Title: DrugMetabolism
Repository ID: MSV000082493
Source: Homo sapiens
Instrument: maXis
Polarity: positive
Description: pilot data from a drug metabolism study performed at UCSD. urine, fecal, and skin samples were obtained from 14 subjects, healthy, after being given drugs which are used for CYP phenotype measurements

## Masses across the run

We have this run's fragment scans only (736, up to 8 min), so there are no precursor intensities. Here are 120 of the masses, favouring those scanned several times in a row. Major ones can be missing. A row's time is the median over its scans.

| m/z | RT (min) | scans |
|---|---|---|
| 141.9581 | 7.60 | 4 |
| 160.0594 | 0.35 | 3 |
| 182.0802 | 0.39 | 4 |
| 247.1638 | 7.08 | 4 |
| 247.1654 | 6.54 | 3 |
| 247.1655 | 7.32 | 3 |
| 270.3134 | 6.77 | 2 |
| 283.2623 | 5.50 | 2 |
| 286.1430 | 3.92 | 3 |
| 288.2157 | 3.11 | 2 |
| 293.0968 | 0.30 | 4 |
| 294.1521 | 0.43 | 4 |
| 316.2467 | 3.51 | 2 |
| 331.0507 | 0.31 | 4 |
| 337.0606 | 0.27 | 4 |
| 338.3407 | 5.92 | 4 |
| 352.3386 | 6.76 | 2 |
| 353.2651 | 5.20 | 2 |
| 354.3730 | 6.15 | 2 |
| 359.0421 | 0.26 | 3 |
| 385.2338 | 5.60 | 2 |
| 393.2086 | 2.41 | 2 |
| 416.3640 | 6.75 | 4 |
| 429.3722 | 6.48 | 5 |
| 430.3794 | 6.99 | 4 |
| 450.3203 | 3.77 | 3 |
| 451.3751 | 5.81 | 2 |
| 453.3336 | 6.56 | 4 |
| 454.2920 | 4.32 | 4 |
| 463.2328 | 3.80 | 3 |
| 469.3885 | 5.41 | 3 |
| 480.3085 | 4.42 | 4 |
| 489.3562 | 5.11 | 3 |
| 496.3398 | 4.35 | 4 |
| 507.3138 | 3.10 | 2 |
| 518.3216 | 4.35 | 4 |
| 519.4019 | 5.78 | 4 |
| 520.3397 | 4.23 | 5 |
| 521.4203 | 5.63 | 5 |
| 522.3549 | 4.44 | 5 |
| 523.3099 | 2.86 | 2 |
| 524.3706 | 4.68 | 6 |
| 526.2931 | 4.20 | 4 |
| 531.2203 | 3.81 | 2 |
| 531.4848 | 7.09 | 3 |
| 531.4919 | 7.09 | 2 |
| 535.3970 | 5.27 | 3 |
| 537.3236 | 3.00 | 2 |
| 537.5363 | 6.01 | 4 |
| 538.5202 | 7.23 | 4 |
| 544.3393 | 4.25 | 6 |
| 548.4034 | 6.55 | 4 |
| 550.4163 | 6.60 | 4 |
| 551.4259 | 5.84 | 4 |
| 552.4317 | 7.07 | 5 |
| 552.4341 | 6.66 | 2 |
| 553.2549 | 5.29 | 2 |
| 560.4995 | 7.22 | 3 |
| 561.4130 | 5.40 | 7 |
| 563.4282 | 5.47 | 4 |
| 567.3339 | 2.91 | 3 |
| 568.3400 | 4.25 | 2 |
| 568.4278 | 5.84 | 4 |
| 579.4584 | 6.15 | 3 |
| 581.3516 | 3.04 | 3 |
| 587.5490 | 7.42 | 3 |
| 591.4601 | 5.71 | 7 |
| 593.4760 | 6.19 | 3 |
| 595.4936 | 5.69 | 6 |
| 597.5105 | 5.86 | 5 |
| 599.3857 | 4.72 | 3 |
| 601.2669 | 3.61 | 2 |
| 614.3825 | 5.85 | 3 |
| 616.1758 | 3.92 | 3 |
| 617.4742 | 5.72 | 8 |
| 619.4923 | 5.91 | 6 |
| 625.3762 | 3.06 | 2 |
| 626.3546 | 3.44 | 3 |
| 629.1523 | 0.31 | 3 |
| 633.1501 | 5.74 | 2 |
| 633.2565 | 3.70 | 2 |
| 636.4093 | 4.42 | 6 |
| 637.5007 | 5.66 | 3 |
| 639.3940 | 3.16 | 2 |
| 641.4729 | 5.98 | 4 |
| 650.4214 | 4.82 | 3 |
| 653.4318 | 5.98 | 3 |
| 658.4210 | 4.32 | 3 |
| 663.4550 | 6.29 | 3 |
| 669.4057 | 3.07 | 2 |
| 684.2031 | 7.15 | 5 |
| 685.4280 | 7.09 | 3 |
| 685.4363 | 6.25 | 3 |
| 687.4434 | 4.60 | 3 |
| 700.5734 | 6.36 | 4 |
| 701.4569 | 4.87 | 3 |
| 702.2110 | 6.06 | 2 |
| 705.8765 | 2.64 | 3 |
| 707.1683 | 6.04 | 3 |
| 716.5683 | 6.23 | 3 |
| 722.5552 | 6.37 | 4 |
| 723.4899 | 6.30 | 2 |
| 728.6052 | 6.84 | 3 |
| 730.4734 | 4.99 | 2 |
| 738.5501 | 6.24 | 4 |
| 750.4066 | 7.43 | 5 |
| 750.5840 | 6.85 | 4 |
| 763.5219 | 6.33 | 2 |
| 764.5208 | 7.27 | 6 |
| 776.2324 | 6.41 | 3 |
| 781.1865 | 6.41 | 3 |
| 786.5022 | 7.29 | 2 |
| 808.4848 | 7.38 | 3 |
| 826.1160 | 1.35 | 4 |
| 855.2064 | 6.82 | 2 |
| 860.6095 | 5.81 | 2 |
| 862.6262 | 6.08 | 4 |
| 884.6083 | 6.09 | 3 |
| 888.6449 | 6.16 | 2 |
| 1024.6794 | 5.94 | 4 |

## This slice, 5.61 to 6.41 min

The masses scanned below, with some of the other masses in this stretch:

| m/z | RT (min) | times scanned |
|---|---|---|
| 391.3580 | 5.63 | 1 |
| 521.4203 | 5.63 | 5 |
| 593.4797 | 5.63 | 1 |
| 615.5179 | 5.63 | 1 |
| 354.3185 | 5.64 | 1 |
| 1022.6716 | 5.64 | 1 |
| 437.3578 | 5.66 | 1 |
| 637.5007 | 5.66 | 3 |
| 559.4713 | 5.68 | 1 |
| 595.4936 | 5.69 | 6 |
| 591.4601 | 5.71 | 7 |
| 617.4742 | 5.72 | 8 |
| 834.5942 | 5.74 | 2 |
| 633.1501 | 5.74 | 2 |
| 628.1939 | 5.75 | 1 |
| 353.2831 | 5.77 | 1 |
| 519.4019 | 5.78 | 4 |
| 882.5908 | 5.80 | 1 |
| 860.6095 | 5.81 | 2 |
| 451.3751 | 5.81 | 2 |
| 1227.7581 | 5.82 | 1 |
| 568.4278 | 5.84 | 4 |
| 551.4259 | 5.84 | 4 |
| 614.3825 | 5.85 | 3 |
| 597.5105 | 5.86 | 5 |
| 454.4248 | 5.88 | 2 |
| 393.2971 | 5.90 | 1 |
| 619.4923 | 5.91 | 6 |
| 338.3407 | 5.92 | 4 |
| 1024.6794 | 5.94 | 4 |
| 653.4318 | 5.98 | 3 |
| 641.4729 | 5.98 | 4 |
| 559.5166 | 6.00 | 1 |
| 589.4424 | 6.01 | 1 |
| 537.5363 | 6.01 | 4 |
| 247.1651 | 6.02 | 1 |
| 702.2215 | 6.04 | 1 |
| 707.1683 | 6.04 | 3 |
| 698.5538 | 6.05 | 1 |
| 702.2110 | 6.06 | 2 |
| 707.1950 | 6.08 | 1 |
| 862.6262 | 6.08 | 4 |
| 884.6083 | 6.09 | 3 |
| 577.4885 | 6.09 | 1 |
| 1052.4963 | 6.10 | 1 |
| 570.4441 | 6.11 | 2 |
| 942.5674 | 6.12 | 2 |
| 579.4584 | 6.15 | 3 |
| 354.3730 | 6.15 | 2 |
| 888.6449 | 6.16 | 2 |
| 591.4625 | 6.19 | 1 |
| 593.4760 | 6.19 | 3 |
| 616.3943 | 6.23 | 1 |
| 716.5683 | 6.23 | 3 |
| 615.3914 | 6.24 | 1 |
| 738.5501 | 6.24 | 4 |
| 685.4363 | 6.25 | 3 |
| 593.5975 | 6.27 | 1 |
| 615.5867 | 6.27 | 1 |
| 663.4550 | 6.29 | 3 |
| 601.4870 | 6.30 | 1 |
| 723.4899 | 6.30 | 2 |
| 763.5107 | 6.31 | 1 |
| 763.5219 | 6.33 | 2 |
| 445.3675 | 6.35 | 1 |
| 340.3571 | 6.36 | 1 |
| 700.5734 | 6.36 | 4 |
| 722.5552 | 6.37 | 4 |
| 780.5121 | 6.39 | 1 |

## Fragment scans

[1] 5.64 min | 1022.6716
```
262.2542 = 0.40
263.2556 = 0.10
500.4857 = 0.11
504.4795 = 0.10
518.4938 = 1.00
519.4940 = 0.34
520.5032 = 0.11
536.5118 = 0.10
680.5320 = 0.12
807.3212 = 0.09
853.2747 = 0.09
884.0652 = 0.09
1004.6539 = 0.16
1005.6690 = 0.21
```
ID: Ion formula probably C52H92N7O13+. Likely class: Peptidomimetics.
Peak assignments:
m/z 1005.6690 C52H91N7O12+•
m/z 1004.6539 C52H90N7O12+ (H2O lost)
m/z 518.4938 C34H64NO2+
m/z 504.4795 C27H62N5O3+
m/z 500.4857 C28H62N5O2+

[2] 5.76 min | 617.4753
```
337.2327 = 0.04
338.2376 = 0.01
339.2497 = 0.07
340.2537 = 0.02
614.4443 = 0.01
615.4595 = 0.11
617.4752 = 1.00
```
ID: Likely formula C36H66O6 ([M+Na]+, ion C36H66NaO6+).

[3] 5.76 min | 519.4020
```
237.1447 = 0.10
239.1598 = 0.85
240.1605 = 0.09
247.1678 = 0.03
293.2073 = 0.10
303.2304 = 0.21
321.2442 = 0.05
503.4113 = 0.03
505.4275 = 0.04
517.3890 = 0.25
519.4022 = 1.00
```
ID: Ion formula probably C32H55O5+. A better scan would help confirm this.

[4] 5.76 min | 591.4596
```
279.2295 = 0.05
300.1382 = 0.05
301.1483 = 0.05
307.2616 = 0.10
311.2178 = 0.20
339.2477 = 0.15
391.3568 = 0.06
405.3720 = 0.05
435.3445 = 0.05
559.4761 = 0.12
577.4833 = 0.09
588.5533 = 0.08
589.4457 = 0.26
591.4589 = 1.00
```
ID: Ion formula probably C36H63O6+. A better scan would help confirm this.

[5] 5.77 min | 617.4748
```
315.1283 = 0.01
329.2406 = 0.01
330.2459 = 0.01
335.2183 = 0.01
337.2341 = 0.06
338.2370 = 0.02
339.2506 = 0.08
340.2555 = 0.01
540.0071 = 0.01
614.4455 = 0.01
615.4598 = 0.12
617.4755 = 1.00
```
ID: Likely formula C36H66O6 ([M+Na]+, ion C36H66NaO6+).

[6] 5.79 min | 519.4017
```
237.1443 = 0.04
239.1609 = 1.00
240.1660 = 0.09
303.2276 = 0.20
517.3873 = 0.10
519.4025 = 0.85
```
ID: Ion formula probably C32H55O5+. A better scan would help confirm this. Some main peaks are unassigned, so the spectrum may be mixed.

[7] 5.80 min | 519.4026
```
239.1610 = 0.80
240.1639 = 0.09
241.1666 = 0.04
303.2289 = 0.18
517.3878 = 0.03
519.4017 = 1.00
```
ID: Ion formula probably C32H55O5+. A better scan would help confirm this.

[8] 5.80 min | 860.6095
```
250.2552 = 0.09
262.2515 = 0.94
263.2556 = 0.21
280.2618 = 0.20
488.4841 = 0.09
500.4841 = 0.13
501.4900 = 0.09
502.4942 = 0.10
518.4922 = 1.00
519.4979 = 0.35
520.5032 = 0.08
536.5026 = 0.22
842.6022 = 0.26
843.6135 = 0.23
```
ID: A weak lead: Hex2Cer 34:2;O2, C46H85NO13, [M+H]+.
Peak assignments:
m/z 536.5026 C34H66NO3+
m/z 518.4922 C34H64NO2+
m/z 502.4942 C34H64NO+
m/z 280.2618 C18H34NO+
m/z 262.2515 C18H32N+

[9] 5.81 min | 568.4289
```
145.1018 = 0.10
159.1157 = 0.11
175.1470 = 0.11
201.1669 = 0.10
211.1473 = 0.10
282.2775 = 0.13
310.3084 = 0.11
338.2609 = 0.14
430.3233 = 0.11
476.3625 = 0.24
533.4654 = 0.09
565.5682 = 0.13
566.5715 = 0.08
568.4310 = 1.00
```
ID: By mass alone: 159.1157 C12H15+.

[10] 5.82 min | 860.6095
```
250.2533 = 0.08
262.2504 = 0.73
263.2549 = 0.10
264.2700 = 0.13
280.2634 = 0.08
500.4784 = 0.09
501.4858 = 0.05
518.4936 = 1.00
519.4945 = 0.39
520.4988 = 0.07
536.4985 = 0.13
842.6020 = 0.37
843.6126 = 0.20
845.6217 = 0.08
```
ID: A weak lead: Hex2Cer 34:2;O2, C46H85NO13, [M+H]+.
Peak assignments:
m/z 536.4985 C34H66NO3+
m/z 518.4936 C34H64NO2+
m/z 501.4858 C31H65O4+
m/z 500.4784 C34H62NO+
m/z 280.2634 C18H34NO+
m/z 262.2504 C18H32N+
m/z 250.2533 C17H32N+

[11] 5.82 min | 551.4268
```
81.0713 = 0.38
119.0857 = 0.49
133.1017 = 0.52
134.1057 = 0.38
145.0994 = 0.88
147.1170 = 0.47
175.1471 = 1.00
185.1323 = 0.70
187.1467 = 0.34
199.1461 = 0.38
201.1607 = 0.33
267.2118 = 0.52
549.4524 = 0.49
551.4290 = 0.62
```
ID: Ion formula probably C40H55O+. A better scan would help confirm this.

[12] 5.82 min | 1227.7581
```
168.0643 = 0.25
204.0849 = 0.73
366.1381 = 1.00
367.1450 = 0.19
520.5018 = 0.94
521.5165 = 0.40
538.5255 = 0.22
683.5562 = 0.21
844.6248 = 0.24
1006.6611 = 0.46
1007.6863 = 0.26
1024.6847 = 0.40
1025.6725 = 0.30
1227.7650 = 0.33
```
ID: Likely formula C60H110N2O23 ([M+H]+, ion C60H111N2O23+). Likely class: Sphingolipids.
Chance of each structure for C60H110N2O23 [M+H]+:
Gb4Cer d18:1/16:0, CCCCCCCCCCCCCC=CC(O)C(COC1OC(CO)C(OC2OC(CO)C(OC3OC(CO)C(O)C(OC4OC(CO)C(O)C(O)C4NC(C)=O)C3O)C(O)C2O)C(O)C1O)NC(=O)CCCCCCCCCCCCCCC (0.21)
GA1 d18:1/16:0, CCCCCCCCCCCCCC=CC(O)C(COC1OC(CO)C(OC2OC(CO)C(OC3OC(CO)C(O)C(OC4OC(CO)C(O)C(O)C4O)C3NC(C)=O)C(O)C2O)C(O)C1O)NC(=O)CCCCCCCCCCCCCCC (0.09)
iGb4Cer d18:1/16:0, CCCCCCCCCCCCCC=CC(O)C(COC1OC(CO)C(OC2OC(CO)C(O)C(OC3OC(CO)C(O)C(OC4OC(CO)C(O)C(O)C4NC(C)=O)C3O)C2O)C(O)C1O)NC(=O)CCCCCCCCCCCCCCC (0.05)
CCCCCCCCCCCCCC=CC(O)C(COC1OC(CO)C(OC2OC(COC3OC(CO)C(O)C(O)C3NC(C)=O)C(O)C(OC3OC(CO)C(O)C(O)C3O)C2O)C(O)C1O)NC(=O)CCCCCCCCCCCCCCC (0.04)
GA1 d18:0/28:5, CCCCCCC=CCCCCCCCC(=O)NC(COC1OC(CO)C(OC2OC(CO)C(OC3OC(CO)C(O)C(OC4OC(CO)C(O)C(O)C4O)C3NC(C)=O)C(O)C2O)C(O)C1O)C(O)CCCCCCCCCCCCCCC (0.04)
none of these (0.57)
Peak assignments:
m/z 1227.7650 C60H111N2O23+ precursor
m/z 1007.6863 C53H99O17+
m/z 1006.6611 C52H96NO17+
m/z 366.1381 C14H24NO10+
m/z 204.0849 C8H14NO5+
m/z 168.0643 C8H10NO3+

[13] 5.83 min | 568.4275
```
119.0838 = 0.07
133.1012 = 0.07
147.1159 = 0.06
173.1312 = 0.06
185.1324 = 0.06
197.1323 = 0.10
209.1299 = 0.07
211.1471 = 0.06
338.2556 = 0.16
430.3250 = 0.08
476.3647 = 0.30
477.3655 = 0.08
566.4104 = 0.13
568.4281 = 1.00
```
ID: By mass alone: 173.1312 C13H17+, 147.1159 C11H15+, 133.1012 C10H13+.

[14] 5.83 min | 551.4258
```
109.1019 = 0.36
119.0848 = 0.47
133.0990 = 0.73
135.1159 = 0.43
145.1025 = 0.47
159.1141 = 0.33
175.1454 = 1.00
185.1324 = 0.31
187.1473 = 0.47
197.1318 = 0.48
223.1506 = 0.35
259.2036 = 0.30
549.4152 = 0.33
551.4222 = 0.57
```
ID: Ion formula probably C40H55O+. A better scan would help confirm this.

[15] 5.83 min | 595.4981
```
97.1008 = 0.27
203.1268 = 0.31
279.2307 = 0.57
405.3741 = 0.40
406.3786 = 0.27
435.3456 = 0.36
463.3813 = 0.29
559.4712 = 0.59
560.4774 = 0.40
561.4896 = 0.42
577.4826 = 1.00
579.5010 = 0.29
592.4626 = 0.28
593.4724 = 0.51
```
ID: Appears at about the same time as scan 2, and together they fit one molecule, C36H66O6, as [M+Na]+ there and [M+H]+ here. Going by this scan only: By mass alone: 97.1008 C7H13+.

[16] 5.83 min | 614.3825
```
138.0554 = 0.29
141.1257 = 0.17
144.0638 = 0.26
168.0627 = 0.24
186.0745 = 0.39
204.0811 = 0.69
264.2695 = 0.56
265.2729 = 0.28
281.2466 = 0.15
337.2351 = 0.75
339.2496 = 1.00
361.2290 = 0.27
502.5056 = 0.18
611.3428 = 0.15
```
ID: By mass alone: 138.0554 C7H8NO2+.

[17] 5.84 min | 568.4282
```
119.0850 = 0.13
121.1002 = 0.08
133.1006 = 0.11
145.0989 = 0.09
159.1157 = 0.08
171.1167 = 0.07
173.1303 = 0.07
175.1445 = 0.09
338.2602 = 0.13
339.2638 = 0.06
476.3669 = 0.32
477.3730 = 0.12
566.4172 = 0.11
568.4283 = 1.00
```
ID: By mass alone: 171.1167 C13H15+, 159.1157 C12H15+, 133.1006 C10H13+, 121.1002 C9H13+, 119.0850 C9H11+.

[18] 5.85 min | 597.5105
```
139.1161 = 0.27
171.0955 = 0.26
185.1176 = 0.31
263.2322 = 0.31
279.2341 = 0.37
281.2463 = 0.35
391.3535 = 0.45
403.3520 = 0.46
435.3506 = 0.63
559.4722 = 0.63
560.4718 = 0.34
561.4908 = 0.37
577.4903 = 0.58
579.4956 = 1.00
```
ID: Ion formula probably C36H69O6+. A better scan would help confirm this.

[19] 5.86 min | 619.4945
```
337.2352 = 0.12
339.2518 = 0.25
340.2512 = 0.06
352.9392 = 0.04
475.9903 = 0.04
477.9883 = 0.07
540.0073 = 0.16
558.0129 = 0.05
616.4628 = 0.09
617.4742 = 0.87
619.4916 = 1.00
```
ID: Candidate ion formulas, none certain: C38H67O6+, score 0.12.

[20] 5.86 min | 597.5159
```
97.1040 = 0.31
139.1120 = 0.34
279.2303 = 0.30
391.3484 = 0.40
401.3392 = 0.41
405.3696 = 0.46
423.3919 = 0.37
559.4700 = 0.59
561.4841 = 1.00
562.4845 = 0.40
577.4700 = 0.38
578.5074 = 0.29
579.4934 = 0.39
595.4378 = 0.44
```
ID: By mass alone: 139.1120 C9H15O+.

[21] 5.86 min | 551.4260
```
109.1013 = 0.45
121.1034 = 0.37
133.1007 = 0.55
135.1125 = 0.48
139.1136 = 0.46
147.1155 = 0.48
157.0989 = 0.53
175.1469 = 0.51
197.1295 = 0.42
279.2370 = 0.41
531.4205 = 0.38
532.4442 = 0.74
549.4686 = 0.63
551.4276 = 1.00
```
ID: Ion formula probably C40H55O+. A better scan would help confirm this.

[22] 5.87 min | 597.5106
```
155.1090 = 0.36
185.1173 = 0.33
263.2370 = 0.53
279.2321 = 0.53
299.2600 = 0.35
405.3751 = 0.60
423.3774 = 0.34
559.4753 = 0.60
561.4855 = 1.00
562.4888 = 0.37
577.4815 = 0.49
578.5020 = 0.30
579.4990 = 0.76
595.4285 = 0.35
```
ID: Ion formula probably C36H69O6+. A better scan would help confirm this.

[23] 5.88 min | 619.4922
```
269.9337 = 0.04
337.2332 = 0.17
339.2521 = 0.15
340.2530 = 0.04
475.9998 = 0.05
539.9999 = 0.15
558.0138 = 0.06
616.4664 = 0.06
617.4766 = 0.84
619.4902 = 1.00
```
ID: Ion formula probably C38H67O6+. A better scan would help confirm this.

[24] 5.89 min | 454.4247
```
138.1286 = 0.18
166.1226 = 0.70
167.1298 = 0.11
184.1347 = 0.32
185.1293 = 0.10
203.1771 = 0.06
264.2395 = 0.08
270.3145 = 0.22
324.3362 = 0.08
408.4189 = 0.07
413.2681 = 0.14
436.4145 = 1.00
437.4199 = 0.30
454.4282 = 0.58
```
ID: Neutral losses: H2O to 436.4145. By mass alone: 166.1226 C10H16NO+.

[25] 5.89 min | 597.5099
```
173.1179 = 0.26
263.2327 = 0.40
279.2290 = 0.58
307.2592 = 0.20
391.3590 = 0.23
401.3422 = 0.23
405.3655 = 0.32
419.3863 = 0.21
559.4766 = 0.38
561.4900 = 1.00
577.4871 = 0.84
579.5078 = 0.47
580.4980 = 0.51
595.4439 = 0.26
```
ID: Ion formula probably C36H69O6+. A better scan would help confirm this.

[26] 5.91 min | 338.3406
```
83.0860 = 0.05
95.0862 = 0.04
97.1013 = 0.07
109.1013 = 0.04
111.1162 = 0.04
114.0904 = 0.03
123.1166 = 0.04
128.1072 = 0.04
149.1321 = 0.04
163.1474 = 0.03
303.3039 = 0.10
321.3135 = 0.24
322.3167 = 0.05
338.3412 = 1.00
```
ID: A weak lead: FA 22:1 amide, C22H43NO, [M+H]+.
Peak assignments:
m/z 338.3412 C22H44NO+ precursor
m/z 321.3135 C22H41O+ (NH3 lost)
m/z 303.3039 C22H39+ (H2O + NH3 lost)
m/z 163.1474 C12H19+
m/z 149.1321 C11H17+
m/z 128.1072 C7H14NO+
m/z 123.1166 C9H15+
m/z 114.0904 C6H12NO+
m/z 111.1162 C8H15+
m/z 109.1013 C8H13+
m/z 97.1013 C7H13+
m/z 95.0862 C7H11+
m/z 83.0860 C6H11+

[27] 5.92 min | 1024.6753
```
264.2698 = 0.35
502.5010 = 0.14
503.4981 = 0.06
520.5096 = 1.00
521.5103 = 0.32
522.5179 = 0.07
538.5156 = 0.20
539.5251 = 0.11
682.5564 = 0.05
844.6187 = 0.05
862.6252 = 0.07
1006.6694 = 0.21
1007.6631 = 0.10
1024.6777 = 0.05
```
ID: Ion formula C52H98NO18+; adduct and structure open. A better scan would help confirm this. Some main peaks are unassigned, so the spectrum may be mixed.

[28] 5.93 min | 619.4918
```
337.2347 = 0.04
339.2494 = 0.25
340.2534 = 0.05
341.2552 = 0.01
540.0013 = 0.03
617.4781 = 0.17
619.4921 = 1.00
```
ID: Ion formula probably C38H67O6+. A better scan would help confirm this.
Chance of each structure for C38H66O6 [M+H]+:
(5-hexadecanoyloxy-4-oxopyran-2-yl)methyl hexadecanoate, CCCCCCCCCCCCCCCC(=O)OCc1cc(=O)c(OC(=O)CCCCCCCCCCCCCCC)co1 (0.09)
CCCCCCCCCCCCCCCOC(=O)c1coc(COC(=O)CCCCCCCCCCCCCCC)cc1=O (0.03)
none of these (0.88)
Peak assignments:
m/z 619.4921 C38H67O6+ precursor
m/z 339.2494 C20H35O4+
m/z 337.2347 C20H33O4+

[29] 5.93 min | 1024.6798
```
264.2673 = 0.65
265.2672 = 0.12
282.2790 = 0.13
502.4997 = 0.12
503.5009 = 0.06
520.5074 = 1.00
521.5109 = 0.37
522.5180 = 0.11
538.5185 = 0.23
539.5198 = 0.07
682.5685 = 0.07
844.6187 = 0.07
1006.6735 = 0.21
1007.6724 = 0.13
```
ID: Ion formula C52H98NO18+; adduct and structure open. Some main peaks are unassigned, so the spectrum may be mixed.

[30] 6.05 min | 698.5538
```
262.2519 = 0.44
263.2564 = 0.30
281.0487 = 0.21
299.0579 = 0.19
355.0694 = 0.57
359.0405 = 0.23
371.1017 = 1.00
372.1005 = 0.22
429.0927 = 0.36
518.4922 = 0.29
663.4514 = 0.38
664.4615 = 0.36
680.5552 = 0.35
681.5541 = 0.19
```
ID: Neutral losses: C6H12O6 to 518.4922.

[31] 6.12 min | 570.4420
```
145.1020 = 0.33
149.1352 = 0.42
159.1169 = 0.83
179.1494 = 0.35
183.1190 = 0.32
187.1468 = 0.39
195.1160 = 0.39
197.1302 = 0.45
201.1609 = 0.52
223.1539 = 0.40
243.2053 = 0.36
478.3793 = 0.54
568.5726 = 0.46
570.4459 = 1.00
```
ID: By mass alone: 159.1169 C12H15+.

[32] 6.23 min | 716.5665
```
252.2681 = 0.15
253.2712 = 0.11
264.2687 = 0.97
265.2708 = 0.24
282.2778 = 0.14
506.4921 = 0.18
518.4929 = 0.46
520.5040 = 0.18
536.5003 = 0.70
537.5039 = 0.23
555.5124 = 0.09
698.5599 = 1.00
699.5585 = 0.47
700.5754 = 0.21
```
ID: Ion formula C40H78NO9+; adduct and structure open. Likely class: Sphingolipids.
Peak assignments:
m/z 555.5124 C38H67O2+
m/z 536.5003 C34H66NO3+ (C6H12O6 lost)
m/z 520.5040 C34H66NO2+ (C6H12O7 lost)
m/z 518.4929 C34H64NO2+ (C6H14O7 lost)
m/z 506.4921 C33H64NO2+
m/z 282.2778 C18H36NO+
m/z 264.2687 C18H34N+
m/z 252.2681 C17H34N+

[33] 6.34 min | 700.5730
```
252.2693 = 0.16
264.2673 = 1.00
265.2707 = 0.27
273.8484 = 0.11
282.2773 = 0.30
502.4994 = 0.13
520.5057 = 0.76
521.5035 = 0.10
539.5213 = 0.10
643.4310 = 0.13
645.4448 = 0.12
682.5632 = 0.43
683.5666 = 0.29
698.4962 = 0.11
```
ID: [M+H]+ of HexCer 18:1;O2/16:0, C40H77NO8 (rule-based lipid annotation).
Peak assignments:
m/z 682.5632 C40H76NO7+ (H2O lost)
m/z 521.5035 C38H65+
m/z 520.5057 C34H66NO2+ (C6H12O6 lost)
m/z 502.4994 C34H64NO+ (C6H14O7 lost)
m/z 282.2773 C18H36NO+
m/z 264.2673 C18H34N+

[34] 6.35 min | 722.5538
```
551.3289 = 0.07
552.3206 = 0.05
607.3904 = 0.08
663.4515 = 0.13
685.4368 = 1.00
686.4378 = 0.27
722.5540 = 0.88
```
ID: Comes out with scan 33, and together they fit one molecule, C40H77NO8, as [M+H]+ there and [M+Na]+ here. So this ion is probably C40H77NNaO8+.

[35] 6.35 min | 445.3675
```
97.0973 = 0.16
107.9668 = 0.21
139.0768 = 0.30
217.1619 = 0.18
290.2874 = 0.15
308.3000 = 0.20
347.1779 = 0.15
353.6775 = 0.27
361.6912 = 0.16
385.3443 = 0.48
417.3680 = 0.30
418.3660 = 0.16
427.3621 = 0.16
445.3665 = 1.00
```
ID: Ion formula probably C29H49O3+.

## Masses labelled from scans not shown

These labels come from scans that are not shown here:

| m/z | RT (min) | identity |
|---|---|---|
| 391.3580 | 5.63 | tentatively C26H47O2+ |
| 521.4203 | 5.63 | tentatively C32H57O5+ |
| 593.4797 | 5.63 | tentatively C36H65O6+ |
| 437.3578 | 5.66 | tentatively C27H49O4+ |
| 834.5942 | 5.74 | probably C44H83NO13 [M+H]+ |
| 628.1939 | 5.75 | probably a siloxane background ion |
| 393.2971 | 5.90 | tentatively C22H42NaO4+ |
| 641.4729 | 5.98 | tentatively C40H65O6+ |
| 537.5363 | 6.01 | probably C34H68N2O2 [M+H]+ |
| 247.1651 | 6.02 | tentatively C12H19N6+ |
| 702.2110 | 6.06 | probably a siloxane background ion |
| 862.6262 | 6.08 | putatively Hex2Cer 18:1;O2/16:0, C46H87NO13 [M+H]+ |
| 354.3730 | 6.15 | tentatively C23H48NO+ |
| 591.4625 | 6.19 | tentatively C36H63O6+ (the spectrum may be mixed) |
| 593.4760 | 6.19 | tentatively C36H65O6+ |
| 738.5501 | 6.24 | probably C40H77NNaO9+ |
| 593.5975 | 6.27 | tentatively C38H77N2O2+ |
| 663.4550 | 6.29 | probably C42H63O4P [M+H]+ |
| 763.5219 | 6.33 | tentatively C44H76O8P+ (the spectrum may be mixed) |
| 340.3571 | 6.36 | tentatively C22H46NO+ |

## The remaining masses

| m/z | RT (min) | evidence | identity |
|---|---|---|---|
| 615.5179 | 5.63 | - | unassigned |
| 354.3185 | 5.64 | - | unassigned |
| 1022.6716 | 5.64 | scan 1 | tentatively C52H92N7O13+ |
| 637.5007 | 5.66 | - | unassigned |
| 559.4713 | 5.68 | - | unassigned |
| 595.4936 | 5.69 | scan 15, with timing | probably [M+H]+ of the molecule that gives 617.4742 (C36H66O6) |
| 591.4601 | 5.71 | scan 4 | tentatively C36H63O6+ |
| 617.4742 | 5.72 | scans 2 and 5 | probably C36H66O6 [M+Na]+ |
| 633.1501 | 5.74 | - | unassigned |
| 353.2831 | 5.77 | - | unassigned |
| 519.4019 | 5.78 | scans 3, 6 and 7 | tentatively C32H55O5+ |
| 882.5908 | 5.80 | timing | probably [M+Na]+ of the molecule that gives 860.6095 (tentatively Hex2Cer 34:2;O2) |
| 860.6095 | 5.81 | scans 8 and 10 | tentatively Hex2Cer 34:2;O2, C46H85NO13 [M+H]+ |
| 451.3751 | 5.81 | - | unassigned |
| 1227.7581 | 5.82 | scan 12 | probably C60H110N2O23 [M+H]+ |
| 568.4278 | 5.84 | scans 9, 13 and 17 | unassigned |
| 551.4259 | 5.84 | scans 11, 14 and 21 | tentatively C40H55O+ |
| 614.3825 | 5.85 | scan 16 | unassigned |
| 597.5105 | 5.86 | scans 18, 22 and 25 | tentatively C36H69O6+ |
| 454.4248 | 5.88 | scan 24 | unassigned |
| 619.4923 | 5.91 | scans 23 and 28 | tentatively C38H67O6+ |
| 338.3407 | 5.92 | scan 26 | tentatively FA 22:1 amide, C22H43NO [M+H]+, usually a lab contaminant |
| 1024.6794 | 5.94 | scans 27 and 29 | probably C52H98NO18+ (the spectrum may be mixed) |
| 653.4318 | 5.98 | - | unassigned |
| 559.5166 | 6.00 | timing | probably [M+Na]+ of the molecule that gives 537.5363 (C34H68N2O2) |
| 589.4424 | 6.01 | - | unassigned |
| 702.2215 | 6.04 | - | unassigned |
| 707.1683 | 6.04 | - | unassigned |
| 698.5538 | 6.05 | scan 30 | unassigned |
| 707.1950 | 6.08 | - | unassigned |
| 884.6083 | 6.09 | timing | probably [M+Na]+ of the molecule that gives 862.6262 (putatively Hex2Cer 18:1;O2/16:0) |
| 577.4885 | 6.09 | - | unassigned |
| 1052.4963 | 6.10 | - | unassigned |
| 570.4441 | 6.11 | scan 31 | unassigned |
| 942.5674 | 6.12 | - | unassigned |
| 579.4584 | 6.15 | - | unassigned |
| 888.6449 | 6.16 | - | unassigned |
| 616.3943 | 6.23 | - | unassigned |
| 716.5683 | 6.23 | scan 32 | C40H78NO9+ |
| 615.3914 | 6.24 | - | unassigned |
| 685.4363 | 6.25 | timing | probably [M+Na]+ of the molecule that gives 663.4550 (C42H63O4P) |
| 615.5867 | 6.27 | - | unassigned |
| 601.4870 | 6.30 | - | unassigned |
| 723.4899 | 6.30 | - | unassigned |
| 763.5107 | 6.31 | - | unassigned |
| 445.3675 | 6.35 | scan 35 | tentatively C29H49O3+ |
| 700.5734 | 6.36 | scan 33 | HexCer 18:1;O2/16:0, C40H77NO8 [M+H]+ |
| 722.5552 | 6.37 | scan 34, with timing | probably [M+Na]+ of the molecule that gives 700.5734 (HexCer 18:1;O2/16:0) |
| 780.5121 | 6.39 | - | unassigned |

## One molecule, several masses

- At 5.72 min, 2 masses probably come from one molecule, C36H66O6: 617.4742 [M+Na]+ and 595.4936 [M+H]+.
- At 5.81 min, 2 masses probably come from one molecule, tentatively Hex2Cer 34:2;O2 (C46H85NO13): 860.6095 [M+H]+ and 882.5908 [M+Na]+.
- At 6.01 min, 2 masses probably come from one molecule, C34H68N2O2: 537.5363 [M+H]+ and 559.5166 [M+Na]+.
- At 6.08 min, 2 masses probably come from one molecule, putatively Hex2Cer 18:1;O2/16:0 (C46H87NO13): 862.6262 [M+H]+ and 884.6083 [M+Na]+.
- At 6.29 min, 2 masses probably come from one molecule, C42H63O4P: 663.4550 [M+H]+ and 685.4363 [M+Na]+.
- At 6.36 min, 2 masses probably come from one molecule, HexCer 18:1;O2/16:0 (C40H77NO8): 700.5734 [M+H]+ and 722.5552 [M+Na]+.